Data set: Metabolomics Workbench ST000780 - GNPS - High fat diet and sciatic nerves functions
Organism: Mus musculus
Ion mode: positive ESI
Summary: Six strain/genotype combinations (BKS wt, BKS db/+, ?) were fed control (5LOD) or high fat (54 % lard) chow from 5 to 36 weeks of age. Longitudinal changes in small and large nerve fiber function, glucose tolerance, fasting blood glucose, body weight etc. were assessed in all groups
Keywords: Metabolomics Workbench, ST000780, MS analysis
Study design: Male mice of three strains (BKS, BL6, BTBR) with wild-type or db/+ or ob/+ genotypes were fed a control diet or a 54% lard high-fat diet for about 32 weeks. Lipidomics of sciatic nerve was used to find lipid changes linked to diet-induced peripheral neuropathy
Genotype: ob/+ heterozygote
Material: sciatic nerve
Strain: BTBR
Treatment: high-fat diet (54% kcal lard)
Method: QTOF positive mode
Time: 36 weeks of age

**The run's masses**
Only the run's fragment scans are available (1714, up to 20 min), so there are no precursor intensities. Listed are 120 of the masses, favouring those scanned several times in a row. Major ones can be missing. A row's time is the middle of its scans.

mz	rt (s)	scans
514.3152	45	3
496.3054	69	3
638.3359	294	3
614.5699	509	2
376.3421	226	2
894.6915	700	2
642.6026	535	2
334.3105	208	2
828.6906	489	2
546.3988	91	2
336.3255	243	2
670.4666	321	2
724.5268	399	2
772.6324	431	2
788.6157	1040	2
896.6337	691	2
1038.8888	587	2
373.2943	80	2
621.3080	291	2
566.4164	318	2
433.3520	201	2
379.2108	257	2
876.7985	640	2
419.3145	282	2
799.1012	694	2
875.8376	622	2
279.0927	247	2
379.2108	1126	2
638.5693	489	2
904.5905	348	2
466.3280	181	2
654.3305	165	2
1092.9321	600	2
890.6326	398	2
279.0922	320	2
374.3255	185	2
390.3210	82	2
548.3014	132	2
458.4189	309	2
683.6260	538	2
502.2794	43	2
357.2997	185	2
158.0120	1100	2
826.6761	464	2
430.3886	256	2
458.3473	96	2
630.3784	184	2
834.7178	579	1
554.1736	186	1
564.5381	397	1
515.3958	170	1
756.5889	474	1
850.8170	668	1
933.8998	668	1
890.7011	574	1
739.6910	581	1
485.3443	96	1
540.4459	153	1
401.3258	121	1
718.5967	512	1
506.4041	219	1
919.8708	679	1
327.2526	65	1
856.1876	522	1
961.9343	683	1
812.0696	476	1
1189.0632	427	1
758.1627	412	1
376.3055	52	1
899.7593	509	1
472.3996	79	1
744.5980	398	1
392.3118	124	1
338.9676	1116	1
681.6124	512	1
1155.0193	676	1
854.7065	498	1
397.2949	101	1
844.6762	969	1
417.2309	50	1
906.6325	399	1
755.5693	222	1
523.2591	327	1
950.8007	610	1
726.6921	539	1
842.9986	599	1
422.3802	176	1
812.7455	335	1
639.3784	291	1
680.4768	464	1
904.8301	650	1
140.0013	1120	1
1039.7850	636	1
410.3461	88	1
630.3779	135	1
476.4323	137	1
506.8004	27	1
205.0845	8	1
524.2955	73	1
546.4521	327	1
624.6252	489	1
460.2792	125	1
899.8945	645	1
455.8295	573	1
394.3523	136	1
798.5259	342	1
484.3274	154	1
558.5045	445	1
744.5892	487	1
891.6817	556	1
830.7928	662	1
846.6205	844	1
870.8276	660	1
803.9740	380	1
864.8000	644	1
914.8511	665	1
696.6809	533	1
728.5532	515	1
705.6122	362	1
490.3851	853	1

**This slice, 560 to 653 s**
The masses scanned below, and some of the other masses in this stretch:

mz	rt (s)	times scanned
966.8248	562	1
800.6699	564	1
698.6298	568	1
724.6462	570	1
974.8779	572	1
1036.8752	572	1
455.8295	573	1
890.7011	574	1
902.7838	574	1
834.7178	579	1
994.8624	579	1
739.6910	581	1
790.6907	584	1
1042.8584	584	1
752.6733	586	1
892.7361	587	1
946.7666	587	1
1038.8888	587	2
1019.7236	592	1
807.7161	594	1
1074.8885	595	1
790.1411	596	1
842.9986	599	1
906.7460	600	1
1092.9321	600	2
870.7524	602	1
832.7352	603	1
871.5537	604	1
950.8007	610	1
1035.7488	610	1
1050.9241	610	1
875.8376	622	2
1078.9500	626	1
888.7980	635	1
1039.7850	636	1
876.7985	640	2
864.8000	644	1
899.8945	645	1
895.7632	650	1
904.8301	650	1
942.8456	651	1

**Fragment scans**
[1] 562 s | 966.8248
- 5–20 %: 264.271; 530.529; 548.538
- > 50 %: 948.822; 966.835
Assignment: Ion C58H112NO9+, likely [M+H]+ of C58H111NO9; structure open. Estimated probability 0.97.
Possible structures for C58H111NO9 [M+H]+ (probability): CCCCCCCCCCCCCC=CC(O)C(COC1OC(CO)C(O)C(O)C1OC(=O)CCCCCCCCCCCCCCC)NC(=O)CCCCCCCCCCCCCCCCC (in silico) 0.17; CCCCCCCCCCCCCC=CC(O)C(COC1OC(COC(=O)CCCCCCCCCCCCCCC)C(O)C(O)C1O)NC(=O)CCCCCCCCCCCCCCCCC (in silico) 0.03; not listed 0.80
Peak formulas, by exact mass: 548.538: C36H70NO2+; 948.822: C58H110NO8+; 966.835: C58H112NO9+ precursor

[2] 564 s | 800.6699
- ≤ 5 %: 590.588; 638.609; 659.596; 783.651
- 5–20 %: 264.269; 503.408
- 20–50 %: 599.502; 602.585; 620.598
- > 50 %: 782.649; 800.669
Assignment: The ion is best explained as C50H90NO6+.
Peak formulas, by exact mass: 264.269: C18H34N+; 503.408: C32H55O4+; 590.588: C39H76NO2+; 599.502: C39H67O4+; 602.585: C40H76NO2+; 620.598: C40H78NO3+; 638.609: C40H80NO4+; 659.596: C43H79O4+; 782.649: C50H86O6+•

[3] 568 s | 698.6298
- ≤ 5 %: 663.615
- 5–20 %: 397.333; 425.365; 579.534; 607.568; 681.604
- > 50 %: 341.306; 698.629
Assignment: The ion is C42H84NO6+. Estimated probability 0.95. Class: Glycerolipids.
Peak formulas, by exact mass: 341.306: C21H41O3+; 397.333: C24H45O4+; 425.365: C26H49O4+; 579.534: C37H71O4+; 607.568: C39H75O4+; 681.604: C42H81O6+; 698.629: C42H84NO6+ precursor

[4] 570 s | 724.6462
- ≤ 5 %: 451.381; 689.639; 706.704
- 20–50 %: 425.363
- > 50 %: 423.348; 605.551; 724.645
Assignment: Ion C44H86NO6+, likely [M+NH4]+ of C44H82O6; structure open. Estimated probability 0.96.
Peak formulas, by exact mass: 423.348: C26H47O4+; 425.363: C26H49O4+; 451.381: C28H51O4+; 605.551: C39H73O4+; 724.645: C44H86NO6+ precursor

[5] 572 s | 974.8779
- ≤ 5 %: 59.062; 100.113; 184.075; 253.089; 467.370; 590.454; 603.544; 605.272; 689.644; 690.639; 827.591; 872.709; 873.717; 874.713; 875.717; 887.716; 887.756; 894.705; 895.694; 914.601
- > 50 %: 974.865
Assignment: By mass alone: 100.113 C6H14N+, 59.062 C2H7N2+.

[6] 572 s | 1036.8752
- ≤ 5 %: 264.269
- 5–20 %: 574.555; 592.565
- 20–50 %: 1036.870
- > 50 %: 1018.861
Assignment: Ion C62H118NO10+, likely [M+H]+ of C62H117NO10; structure open. Estimated probability 0.98. Class: Sphingolipids.
Peak formulas, by exact mass: 264.269: C18H34N+; 574.555: C38H72NO2+; 592.565: C38H74NO3+; 1018.861: C62H116NO9+; 1036.870: C62H118NO10+ precursor

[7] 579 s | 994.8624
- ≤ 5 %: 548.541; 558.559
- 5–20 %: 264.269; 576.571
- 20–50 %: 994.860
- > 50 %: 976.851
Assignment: Ion C60H116NO9+, likely [M+H]+ of C60H115NO9; structure open. Estimated probability 0.91.
Possible structures for C60H115NO9 [M+H]+ (probability): CCCCCCCCCCCCCC=CC(O)C(COC1OC(CO)C(O)C(O)C1OC(=O)CCCCCCCCCCCCCCC)NC(=O)CCCCCCCCCCCCCCCCCCC (in silico) 0.17; CCCCCCCCCCCCCC=CC(O)C(COC1OC(COC(=O)CCCCCCCCCCCCCCC)C(O)C(O)C1O)NC(=O)CCCCCCCCCCCCCCCCCCC (in silico) 0.04; not listed 0.79
Peak formulas, by exact mass: 264.269: C18H34N+; 548.541: C36H70NO2+; 558.559: C38H72NO+; 576.571: C38H74NO2+; 976.851: C60H114NO8+; 994.860: C60H116NO9+ precursor

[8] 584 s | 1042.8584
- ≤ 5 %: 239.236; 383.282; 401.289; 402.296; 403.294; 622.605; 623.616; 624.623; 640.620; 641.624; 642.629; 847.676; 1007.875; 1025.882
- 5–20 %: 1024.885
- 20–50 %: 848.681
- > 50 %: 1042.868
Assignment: Likely the lipid HexCer 56:3;O3 (C62H117NO9, [M+Na]+). Another ion of the same compound would help confirm this. Estimated probability 0.87.
Peak formulas, by exact mass: 383.282: C22H39O5+; 402.296: C29H38O+•; 848.681: C51H92O9+•; 1042.868: C62H117NNaO9+ precursor

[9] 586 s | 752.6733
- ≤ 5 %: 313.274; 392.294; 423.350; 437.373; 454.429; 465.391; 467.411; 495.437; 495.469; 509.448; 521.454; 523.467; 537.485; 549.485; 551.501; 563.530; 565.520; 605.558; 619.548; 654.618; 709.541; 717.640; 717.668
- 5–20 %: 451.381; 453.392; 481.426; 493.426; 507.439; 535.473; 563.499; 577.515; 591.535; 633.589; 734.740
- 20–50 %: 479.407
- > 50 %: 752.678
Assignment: The ion is C46H90NO6+. This scan alone may not settle the call.

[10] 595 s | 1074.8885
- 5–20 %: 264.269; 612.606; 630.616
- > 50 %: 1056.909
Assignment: The ion is C63H121NNaO10+. Another ion of the same compound would help confirm this. Some main peaks are unassigned, so the spectrum may be mixed.

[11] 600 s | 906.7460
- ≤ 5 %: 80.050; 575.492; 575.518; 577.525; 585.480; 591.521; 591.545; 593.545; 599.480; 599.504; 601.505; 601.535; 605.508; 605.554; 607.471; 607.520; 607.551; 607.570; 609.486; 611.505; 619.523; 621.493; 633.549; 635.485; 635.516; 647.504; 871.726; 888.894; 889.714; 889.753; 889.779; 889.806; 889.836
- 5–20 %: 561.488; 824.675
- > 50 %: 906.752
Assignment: Tentative composition C58H100NO6+. This scan alone may not settle the call. Estimated probability 0.85.
Peak formulas, by exact mass: 561.488: C36H65O4+; 575.518: C41H67O+; 591.521: C37H69NO4+•; 599.504: C39H67O4+; 601.535: C43H69O+; 605.554: C39H73O4+; 607.471: C40H63O4+; 607.520: C37H69NO5+•; 607.570: C39H75O4+; 609.486: C40H65O4+; 611.505: C40H67O4+; 621.493: C41H65O4+; 633.549: C40H73O5+; 647.504: C43H67O4+; 824.675: C52H90NO6+; 871.726: C58H95O5+; 906.752: C58H100NO6+ precursor

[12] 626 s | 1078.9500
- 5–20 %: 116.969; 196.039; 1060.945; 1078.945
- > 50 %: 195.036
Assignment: Tentative composition C66H128NO9+. This scan alone may not settle the call.

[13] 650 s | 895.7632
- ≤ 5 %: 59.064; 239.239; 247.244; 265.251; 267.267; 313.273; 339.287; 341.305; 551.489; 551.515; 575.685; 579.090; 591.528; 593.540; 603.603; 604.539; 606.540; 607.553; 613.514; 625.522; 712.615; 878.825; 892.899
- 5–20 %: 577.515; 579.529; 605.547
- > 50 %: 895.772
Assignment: Ion C56H104NaO6+, likely [M+Na]+ of C56H104O6; structure open. Estimated probability 0.90. Class: Glycerolipids.
Peak formulas, by exact mass: 239.239: C16H31O+; 247.244: C18H31+; 265.251: C16H34NaO+; 313.273: C19H37O3+; 339.287: C19H40NaO3+; 341.305: C21H41O3+; 551.515: C37H68NaO+; 577.515: C35H70NaO4+; 605.547: C37H74NaO4+; 625.522: C39H70NaO4+; 895.772: C56H104NaO6+ precursor

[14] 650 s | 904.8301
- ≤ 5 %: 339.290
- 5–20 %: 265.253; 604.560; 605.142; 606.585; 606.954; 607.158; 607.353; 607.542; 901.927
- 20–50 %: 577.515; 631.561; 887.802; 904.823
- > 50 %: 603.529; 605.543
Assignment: The ion is C57H110NO6+. This scan alone may not settle the call.

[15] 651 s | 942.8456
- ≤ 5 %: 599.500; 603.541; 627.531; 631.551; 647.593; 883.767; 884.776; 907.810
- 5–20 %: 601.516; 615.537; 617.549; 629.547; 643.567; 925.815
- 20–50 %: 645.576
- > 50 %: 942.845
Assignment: The ion is C60H112NO6+. This scan alone may not settle the call.

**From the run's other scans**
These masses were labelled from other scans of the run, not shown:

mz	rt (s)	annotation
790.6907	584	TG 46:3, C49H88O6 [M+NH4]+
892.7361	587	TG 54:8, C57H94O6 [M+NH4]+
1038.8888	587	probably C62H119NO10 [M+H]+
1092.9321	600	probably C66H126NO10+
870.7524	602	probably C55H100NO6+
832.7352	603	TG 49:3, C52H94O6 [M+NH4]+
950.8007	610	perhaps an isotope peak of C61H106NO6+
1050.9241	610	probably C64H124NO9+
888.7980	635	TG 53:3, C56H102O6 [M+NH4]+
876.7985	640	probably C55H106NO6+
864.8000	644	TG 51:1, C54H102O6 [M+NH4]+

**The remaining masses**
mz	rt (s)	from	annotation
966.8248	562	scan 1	probably C58H111NO9 [M+H]+
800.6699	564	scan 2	C50H90NO6+
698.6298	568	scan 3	C42H84NO6+
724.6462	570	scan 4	probably C44H82O6 [M+NH4]+
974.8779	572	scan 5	unknown
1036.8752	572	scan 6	probably C62H117NO10 [M+H]+
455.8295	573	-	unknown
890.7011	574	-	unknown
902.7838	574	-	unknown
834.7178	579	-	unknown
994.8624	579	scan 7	probably C60H115NO9 [M+H]+
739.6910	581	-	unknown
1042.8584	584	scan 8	likely HexCer 56:3;O3, C62H117NO9 [M+Na]+
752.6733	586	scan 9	probably C46H90NO6+
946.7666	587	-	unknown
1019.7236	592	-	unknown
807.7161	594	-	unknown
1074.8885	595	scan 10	probably C63H121NNaO10+ (the spectrum may be mixed)
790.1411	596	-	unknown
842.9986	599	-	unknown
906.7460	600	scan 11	tentatively C58H100NO6+
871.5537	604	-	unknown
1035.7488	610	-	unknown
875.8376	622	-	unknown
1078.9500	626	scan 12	tentatively C66H128NO9+
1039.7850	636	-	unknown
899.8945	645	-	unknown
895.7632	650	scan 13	probably C56H104O6 [M+Na]+
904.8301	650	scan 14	probably C57H110NO6+
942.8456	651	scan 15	probably C60H112NO6+